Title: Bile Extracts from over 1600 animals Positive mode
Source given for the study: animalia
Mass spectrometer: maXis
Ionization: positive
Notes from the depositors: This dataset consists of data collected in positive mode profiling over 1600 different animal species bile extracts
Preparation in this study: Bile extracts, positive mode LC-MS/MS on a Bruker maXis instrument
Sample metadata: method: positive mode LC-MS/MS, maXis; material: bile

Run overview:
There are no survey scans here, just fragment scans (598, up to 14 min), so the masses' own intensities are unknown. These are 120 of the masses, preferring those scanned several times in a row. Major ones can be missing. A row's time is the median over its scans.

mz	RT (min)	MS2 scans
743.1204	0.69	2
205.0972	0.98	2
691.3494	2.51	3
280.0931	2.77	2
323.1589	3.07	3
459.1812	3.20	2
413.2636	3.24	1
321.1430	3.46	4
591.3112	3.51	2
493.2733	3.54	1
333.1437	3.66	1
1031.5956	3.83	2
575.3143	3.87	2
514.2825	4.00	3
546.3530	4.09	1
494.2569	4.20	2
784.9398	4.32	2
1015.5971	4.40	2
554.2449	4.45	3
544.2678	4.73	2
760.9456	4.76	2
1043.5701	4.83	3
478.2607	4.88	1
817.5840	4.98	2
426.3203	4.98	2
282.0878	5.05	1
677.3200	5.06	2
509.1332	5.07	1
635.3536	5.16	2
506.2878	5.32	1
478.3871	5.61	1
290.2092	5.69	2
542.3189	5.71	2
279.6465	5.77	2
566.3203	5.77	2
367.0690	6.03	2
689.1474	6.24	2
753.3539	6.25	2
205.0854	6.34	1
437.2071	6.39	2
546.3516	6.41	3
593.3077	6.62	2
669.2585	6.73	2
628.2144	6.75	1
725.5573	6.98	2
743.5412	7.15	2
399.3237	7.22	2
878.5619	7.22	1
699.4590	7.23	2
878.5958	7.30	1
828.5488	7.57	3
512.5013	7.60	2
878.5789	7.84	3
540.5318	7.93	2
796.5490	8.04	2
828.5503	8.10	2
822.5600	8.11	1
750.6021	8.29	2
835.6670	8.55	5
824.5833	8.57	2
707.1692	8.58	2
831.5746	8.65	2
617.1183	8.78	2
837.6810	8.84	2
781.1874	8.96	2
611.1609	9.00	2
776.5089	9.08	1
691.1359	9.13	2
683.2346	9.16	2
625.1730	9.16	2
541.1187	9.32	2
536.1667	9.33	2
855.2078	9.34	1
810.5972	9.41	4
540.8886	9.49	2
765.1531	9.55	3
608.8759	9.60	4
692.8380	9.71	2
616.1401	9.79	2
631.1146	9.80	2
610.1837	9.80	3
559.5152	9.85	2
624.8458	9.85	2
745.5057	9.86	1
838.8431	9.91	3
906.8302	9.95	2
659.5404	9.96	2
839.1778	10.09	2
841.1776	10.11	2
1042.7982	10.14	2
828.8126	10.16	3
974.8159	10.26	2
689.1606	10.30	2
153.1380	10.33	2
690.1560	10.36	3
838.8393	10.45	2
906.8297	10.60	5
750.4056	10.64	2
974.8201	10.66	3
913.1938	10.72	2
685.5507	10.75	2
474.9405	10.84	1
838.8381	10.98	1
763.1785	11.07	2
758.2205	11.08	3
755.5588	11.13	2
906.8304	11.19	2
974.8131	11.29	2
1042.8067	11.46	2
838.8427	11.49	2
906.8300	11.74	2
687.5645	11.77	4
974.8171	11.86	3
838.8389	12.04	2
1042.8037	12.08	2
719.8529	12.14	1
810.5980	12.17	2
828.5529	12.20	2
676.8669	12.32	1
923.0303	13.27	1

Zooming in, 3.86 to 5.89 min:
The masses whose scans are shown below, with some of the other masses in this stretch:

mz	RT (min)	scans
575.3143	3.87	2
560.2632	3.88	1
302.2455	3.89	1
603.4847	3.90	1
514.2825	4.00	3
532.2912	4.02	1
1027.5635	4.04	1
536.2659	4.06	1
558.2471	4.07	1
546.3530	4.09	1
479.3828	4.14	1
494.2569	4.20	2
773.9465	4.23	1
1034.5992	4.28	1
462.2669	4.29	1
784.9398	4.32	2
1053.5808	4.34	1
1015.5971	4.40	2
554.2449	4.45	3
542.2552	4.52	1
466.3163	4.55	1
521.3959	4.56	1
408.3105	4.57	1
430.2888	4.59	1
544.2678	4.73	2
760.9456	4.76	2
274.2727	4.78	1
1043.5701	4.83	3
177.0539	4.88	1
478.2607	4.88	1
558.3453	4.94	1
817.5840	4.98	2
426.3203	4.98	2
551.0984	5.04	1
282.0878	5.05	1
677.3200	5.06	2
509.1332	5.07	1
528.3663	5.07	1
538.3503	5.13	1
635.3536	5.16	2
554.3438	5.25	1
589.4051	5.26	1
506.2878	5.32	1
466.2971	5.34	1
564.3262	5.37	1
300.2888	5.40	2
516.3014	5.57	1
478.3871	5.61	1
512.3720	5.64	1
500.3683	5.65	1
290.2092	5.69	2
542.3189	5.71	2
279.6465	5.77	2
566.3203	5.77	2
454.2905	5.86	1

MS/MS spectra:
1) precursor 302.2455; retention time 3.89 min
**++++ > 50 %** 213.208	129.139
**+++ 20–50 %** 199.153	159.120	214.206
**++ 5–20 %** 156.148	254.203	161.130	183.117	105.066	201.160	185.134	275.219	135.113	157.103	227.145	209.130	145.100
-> By mass alone: 129.139 C7H17N2+. No confident formula. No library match.

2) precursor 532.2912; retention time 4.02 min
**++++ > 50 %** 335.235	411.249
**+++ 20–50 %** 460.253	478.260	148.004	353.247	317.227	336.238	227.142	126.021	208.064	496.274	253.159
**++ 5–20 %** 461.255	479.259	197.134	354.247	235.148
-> Best ion formula, uncertain: C26H46NO8S+.
Annotated peaks: 126.021 = C2H8NO3S+ | 208.064 = C7H14NO4S+ | 227.142 = C16H19O+ | 235.148 = C18H19+ | 335.235 = C24H31O+ | 460.253 = C26H38NO4S+ | 478.260 = C26H40NO5S+ (loss of 3 H2O) | 496.274 = C26H42NO6S+ (loss of 2 H2O)

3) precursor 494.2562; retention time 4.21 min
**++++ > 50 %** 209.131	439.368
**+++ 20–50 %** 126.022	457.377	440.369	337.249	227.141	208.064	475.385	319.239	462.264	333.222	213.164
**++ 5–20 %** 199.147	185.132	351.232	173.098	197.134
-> Best ion formula, uncertain: C26H40NO6S+.
Annotated peaks: 126.022 = C2H8NO3S+ | 173.098 = C9H17OS+ | 185.132 = C14H17+ | 199.147 = C15H19+ | 208.064 = C7H14NO4S+ | 209.131 = C16H17+ | 213.164 = C16H21+ | 227.141 = C16H19O+ | 319.239 = C24H31+ | 337.249 = C24H33O+

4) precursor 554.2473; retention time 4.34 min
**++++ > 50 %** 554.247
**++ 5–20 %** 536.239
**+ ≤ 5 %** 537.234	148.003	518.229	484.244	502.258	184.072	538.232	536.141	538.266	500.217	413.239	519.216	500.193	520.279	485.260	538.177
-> Best ion formula, uncertain: C29H36N3O8+. A better scan would help confirm this.
Annotated peaks: 413.239 = C24H33N2O4+ | 484.244 = C26H34N3O6+ (loss of C3H2O2) | 500.217 = C29H30N3O5+ (loss of 3 H2O) | 518.229 = C29H32N3O6+ (loss of 2 H2O) | 519.216 = C29H31N2O7+ (loss of H2O + NH3) | 536.239 = C29H34N3O7+ (loss of H2O) | 554.247 = C29H36N3O8+ precursor

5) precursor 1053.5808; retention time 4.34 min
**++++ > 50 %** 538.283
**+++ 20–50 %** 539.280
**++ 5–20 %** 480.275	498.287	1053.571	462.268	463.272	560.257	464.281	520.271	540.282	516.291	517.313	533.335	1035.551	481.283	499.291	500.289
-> Ion formula C52H90N2NaO14S2+; adduct and structure open. Some main peaks are unassigned, so the spectrum may be mixed.

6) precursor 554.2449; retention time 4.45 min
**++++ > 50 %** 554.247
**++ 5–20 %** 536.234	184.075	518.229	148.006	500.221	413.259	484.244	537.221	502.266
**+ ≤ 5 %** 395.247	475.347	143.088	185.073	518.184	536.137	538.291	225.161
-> Precursor loses NH3 to 537.221, H2O to 536.234. No confident formula. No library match.

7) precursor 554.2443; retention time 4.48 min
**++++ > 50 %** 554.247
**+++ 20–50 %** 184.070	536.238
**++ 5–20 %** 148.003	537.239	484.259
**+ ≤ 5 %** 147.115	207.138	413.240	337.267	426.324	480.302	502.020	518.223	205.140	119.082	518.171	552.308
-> Precursor loses H2O to 536.238, 2 H2O to 518.223. No confident formula. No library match.

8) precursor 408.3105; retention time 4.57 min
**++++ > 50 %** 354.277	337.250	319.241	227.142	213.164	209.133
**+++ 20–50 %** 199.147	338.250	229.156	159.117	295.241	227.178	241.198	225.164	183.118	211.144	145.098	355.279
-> Likely formula C24H41NO4 ([M+H]+, ion C24H42NO4+). Likely class: Steroids and steroid derivatives.
Annotated peaks: 159.117 = C12H15+ | 183.118 = C14H15+ | 199.147 = C15H19+ | 209.133 = C16H17+ | 213.164 = C16H21+ | 295.241 = C22H31+ | 319.241 = C24H31+ | 337.250 = C24H33O+ | 338.250 = C23H32NO+ | 354.277 = C24H36NO+ (loss of 3 H2O)
Ranked candidates for C24H41NO4 [M+H]+: CC(CCC(N)=O)C1CCC2C3C(O)CC4CC(O)CCC4(C)C3CC(O)C12C, p=45% | CC(CCC(=O)O)C1CCC2C3C(O)CC4CC(N)CCC4(C)C3CC(O)C12C, p=5% | other, p=50%

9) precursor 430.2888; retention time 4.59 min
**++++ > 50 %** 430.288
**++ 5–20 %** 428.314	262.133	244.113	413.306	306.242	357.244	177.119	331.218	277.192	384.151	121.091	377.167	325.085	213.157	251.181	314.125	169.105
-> Best ion formula, uncertain: C24H41NNaO4+. Another ion of the same compound would help confirm this.

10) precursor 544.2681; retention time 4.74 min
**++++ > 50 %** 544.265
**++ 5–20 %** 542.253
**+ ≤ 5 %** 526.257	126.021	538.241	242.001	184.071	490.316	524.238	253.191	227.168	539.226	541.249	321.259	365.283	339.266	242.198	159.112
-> Precursor loses H2O to 526.257. Formula candidates: C28H43NNaO6S+, score 0.48. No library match.

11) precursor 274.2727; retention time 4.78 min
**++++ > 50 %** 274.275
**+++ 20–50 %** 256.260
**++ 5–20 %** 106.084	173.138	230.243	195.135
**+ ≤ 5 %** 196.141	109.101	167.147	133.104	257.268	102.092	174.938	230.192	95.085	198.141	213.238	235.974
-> Likely formula C16H35NO2 ([M+H]+, ion C16H36NO2+).

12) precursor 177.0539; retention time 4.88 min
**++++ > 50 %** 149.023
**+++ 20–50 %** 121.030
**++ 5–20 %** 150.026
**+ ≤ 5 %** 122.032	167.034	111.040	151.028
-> Tentatively Monoethyl phthalate, CCOC(=O)c1ccccc1C(=O)O (C10H10O4, [M+H-H2O]+). Likely class: Benzene and substituted derivatives.
Annotated peaks: 121.030 = C7H5O2+ (loss of C3H4O) | 149.023 = C8H5O3+ (loss of C2H4)
Ranked candidates for C10H10O4 [M+H-H2O]+: Monoethyl phthalate, CCOC(=O)c1ccccc1C(=O)O, p=60% | other, p=40%

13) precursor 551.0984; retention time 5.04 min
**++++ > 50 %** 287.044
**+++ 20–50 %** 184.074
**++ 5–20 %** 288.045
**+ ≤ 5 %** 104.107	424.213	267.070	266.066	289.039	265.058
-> Tentatively methyl diphenyl phosphate, COP(=O)(Oc1ccccc1)Oc1ccccc1 (C13H13O4P, [2M+Na]+). Another ion of the same compound would help confirm this.

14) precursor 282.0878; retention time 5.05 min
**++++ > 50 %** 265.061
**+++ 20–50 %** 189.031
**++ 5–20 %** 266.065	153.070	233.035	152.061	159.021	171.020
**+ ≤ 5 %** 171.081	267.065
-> Appears at about the same time as scan 13, and together they fit one molecule, C13H13O4P, as [2M+Na]+ there and [M+NH4]+ here. From this scan alone: Precursor loses NH3 to 265.061. Formula candidates: C15H12N3O3+, score 0.76. The first would be C15H11N3O3 as [M+H]+. Under C15H12N3O3+: assigned product ions: 265.061 C15H9N2O3+, 153.070 C12H9+. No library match.

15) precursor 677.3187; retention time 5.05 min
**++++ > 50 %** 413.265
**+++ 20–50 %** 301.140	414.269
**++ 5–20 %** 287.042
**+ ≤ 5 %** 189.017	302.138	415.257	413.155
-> No confident formula. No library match.

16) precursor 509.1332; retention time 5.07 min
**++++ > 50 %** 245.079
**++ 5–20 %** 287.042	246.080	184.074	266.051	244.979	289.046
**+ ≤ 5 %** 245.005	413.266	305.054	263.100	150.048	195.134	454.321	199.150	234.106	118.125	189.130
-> Formula candidates: C21H25N4O9S+, score 0.09. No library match.

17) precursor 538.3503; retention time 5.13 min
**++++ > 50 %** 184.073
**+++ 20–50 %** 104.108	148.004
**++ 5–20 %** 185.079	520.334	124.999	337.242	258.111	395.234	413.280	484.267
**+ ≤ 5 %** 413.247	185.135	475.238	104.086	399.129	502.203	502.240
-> Probably LPC 18:1;O, C26H52NO8P, as [M+H]+.
Annotated peaks: 104.108 = C5H14NO+ | 124.999 = C2H6O4P+ | 413.280 = C23H42O4P+ | 520.334 = C26H51NO7P+ (loss of H2O)

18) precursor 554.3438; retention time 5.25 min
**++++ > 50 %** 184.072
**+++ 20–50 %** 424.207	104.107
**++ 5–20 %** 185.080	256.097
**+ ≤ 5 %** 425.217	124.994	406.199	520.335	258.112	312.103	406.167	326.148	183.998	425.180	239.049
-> Likely formula C26H52NO9P ([M+H]+, ion C26H53NO9P+). Likely class: Glycerophospholipids.
Annotated peaks: 104.107 = C5H14NO+ | 184.072 = C5H15NO4P+ | 185.080 = C9H13O4+ | 424.207 = C18H35NO8P+
Ranked candidates for C26H52NO9P [M+H]+: CC(=O)OC(COCCCCCCCCCCCCCCCC(=O)O)COP(=O)([O-])OCC[N+](C)(C)C, p=15% | CCCCCCCCC1OC1CCCCCCCC(=O)OCC(COP(=O)([O-])OCC[N+](C)(C)C)OO (in silico), p=6% | other, p=79%

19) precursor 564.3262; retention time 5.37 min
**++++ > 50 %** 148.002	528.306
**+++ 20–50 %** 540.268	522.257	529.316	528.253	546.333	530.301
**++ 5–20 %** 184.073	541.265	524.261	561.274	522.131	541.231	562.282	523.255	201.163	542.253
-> Likely formula C29H51NO6S ([M+Na]+, ion C29H51NNaO6S+). Likely class: Steroids and steroid derivatives. A better scan would help confirm this.
Ranked candidates for C29H51NO6S [M+Na]+: 3alpha,7alpha-dihydroxy-5beta-cholestan-26-oyl taurine, CC(CCCC(C)C1CCC2C3C(O)CC4CC(O)CCC4(C)C3CCC12C)C(=O)NCCS(=O)(=O)O, p=10% | CC(CCCCCC(=O)NCCS(=O)(=O)O)C1CCC2C3CCC4CC(O)CCC4(C)C3CC(O)C12C (in silico), p=7% | other, p=83%

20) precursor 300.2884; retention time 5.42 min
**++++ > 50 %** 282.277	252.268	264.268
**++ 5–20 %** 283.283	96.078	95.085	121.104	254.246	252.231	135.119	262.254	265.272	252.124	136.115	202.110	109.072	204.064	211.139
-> Likely formula C18H37NO2 ([M+H]+, ion C18H38NO2+). A better scan would help confirm this.
Annotated peaks: 95.085 = C7H11+ | 252.231 = C16H30NO+ | 252.268 = C17H34N+ (loss of CH4O2) | 254.246 = C16H32NO+ (loss of C2H6O) | 264.268 = C18H34N+ (loss of 2 H2O) | 282.277 = C18H36NO+ (loss of H2O)

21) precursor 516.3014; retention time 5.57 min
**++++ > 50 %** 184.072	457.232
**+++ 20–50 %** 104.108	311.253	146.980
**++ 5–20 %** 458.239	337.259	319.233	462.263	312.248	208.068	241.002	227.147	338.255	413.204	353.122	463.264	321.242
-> Precursor loses C3H9N to 457.232. By mass alone: 104.108 C5H14NO+. Often a marker: 104.108 (choline); isomers are possible. No confident formula. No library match.

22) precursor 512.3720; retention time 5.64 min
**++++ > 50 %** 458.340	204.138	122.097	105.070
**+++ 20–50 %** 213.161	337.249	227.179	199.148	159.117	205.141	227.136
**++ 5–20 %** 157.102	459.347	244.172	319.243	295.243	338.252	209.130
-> [M+H]+ of C32H49NO4; probably CC(CCC(=O)NCCc1ccccc1)C1CCC2C3C(O)CC4CC(O)CCC4(C)C3CC(O)C12C or a near isomer. Likely class: Steroids and steroid derivatives.
Annotated peaks: 105.070 = C8H9+ | 122.097 = C8H12N+ | 157.102 = C12H13+ | 159.117 = C12H15+ | 199.148 = C15H19+ | 204.138 = C13H18NO+ | 209.130 = C16H17+ | 227.179 = C17H23+ | 295.243 = C22H31+ | 319.243 = C24H31+ | 337.249 = C24H33O+ | 458.340 = C32H44NO+ (loss of 3 H2O) | 459.347 = C29H47O4+ (loss of C3H3N)
Ranked candidates for C32H49NO4 [M+H]+: CC(CCC(=O)NCCc1ccccc1)C1CCC2C3C(O)CC4CC(O)CCC4(C)C3CC(O)C12C, p=26% | CC(CCC(=O)N(C)Cc1ccccc1)C1CCC2C3C(O)CC4CC(O)CCC4(C)C3CC(O)C12C, p=4% | Cc1ccc(NC(=O)CCC(C)C2CCC3C4C(O)CC5CC(O)CCC5(C)C4CC(O)C23C)cc1C, p=4% | other, p=66%

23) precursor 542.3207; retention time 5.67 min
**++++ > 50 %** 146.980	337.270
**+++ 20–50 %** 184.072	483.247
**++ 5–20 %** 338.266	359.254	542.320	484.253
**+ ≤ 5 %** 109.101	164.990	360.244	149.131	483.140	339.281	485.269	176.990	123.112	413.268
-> Likely formula C26H50NO7P ([M+Na]+, ion C26H50NNaO7P+). Likely class: Glycerophospholipids.
Annotated peaks: 109.101 = C8H13+ | 146.980 = C2H5NaO4P+ | 483.247 = C23H41NaO7P+ (loss of C3H9N) | 542.320 = C26H50NNaO7P+ precursor

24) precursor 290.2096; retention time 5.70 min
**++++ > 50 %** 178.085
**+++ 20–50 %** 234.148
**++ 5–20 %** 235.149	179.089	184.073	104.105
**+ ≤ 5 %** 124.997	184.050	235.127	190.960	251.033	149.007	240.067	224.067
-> Ion formula C18H28NO2+; adduct and structure open. A better scan would help confirm this.
Annotated peaks: 104.105 = C5H14NO+ | 178.085 = C10H12NO2+ | 234.148 = C14H20NO2+ (loss of C4H8)

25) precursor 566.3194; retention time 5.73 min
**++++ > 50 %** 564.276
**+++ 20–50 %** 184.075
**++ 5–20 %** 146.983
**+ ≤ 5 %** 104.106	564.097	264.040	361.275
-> Ion formula C28H50NNaO7P+; adduct and structure open. A better scan would help confirm this. Some main peaks are unassigned, so the spectrum may be mixed.

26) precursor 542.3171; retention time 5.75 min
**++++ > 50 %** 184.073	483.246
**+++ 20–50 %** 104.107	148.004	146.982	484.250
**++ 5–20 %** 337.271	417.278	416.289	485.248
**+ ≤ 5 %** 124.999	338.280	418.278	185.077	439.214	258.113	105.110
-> Best ion formula, uncertain: C28H49NO7P+. A better scan would help confirm this.
Annotated peaks: 104.107 = C5H14NO+ | 124.999 = C2H6O4P+ | 184.073 = C5H15NO4P+ | 337.271 = C21H37O3+ | 338.280 = C17H41NO3P+ | 416.289 = C22H43NO4P+ | 417.278 = C22H42O5P+ | 483.246 = C25H40O7P+ (loss of C3H9N)

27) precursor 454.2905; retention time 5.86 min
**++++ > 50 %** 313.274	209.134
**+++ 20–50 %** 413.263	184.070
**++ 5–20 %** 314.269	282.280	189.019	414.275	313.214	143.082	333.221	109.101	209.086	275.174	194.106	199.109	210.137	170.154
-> Best ion formula, uncertain: C21H45NO7P+. Likely class: Glycerophospholipids.
Annotated peaks: 109.101 = C8H13+ | 170.154 = C10H20NO+ | 199.109 = C7H20O4P+ | 209.134 = C16H17+ | 275.174 = C14H28O3P+ | 282.280 = C18H36NO+ | 313.214 = C14H34O5P+ | 313.274 = C19H37O3+ | 314.269 = C18H36NO3+ | 333.221 = C17H34O4P+ | 413.263 = C19H42O7P+ (loss of C2H3N)

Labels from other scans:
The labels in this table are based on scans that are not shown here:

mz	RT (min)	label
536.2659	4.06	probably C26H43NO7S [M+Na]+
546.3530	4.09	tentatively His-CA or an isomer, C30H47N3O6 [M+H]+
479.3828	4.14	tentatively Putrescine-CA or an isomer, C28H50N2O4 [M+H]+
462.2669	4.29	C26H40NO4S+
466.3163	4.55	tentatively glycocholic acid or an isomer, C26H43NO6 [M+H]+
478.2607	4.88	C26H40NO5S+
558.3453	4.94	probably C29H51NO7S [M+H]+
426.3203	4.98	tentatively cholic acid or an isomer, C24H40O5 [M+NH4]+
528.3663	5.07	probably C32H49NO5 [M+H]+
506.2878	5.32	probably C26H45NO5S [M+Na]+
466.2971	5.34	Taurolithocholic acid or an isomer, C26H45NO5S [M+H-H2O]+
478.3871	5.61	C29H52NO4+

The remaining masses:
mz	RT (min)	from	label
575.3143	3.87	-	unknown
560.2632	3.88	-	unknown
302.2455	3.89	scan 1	unknown
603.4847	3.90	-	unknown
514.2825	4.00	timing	probably [M+H]+ of the molecule that gives 536.2659 (C26H43NO7S)
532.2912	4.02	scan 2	tentatively C26H46NO8S+
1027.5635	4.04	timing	probably [2M+H]+ of the molecule that gives 536.2659 (C26H43NO7S)
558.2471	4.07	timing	probably [M+2Na-H]+ of the molecule that gives 536.2659 (C26H43NO7S)
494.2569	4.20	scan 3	tentatively C26H40NO6S+
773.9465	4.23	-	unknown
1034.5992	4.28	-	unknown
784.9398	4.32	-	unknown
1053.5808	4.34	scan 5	probably C52H90N2NaO14S2+ (the spectrum may be mixed)
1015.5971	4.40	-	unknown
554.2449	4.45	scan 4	tentatively C29H36N3O8+
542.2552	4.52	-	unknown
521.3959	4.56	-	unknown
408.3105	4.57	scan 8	probably C24H41NO4 [M+H]+
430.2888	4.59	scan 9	tentatively C24H41NNaO4+
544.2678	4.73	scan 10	unknown
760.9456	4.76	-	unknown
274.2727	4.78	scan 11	probably C16H35NO2 [M+H]+
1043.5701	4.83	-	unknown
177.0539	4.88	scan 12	tentatively Monoethyl phthalate, C10H10O4 [M+H-H2O]+, usually a lab contaminant
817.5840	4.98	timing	probably [2M+H]+ of the molecule that gives 426.3203 (tentatively cholic acid or an isomer)
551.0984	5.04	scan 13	tentatively methyl diphenyl phosphate, C13H13O4P [2M+Na]+, usually a lab contaminant
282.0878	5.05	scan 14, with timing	probably [M+NH4]+ of the molecule that gives 551.0984 (tentatively methyl diphenyl phosphate), usually a lab contaminant
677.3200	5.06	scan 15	unknown
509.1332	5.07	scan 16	unknown
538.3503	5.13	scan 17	likely LPC 18:1;O, C26H52NO8P [M+H]+
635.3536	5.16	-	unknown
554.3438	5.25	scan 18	probably C26H52NO9P [M+H]+
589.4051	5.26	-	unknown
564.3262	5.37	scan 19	probably C29H51NO6S [M+Na]+
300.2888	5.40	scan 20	probably C18H37NO2 [M+H]+
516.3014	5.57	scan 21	unknown
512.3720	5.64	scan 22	likely CC(CCC(=O)NCCc1ccccc1)C1CCC2C3C(O)CC4CC(O)CCC4(C)C3CC(O)C12C or an isomer, C32H49NO4 [M+H]+
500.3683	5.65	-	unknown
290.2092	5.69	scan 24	probably C18H28NO2+
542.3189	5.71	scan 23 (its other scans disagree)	probably C26H50NO7P [M+Na]+
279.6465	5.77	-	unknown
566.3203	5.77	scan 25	probably C28H50NNaO7P+ (the spectrum may be mixed)
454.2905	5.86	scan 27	tentatively C21H45NO7P+

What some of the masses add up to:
- At 4.06 min, 4 masses probably come from one molecule, C26H43NO7S: 536.2659 [M+Na]+, 514.2825 [M+H]+, 558.2471 [M+2Na-H]+ and 1027.5635 [2M+H]+.
- At 4.98 min, 2 masses probably come from one molecule, tentatively cholic acid or an isomer (C24H40O5): 426.3203 [M+NH4]+ and 817.5840 [2M+H]+.
- At 5.04 min, 2 masses probably come from one molecule, tentatively methyl diphenyl phosphate (C13H13O4P), usually a lab contaminant: 551.0984 [2M+Na]+ and 282.0878 [M+NH4]+.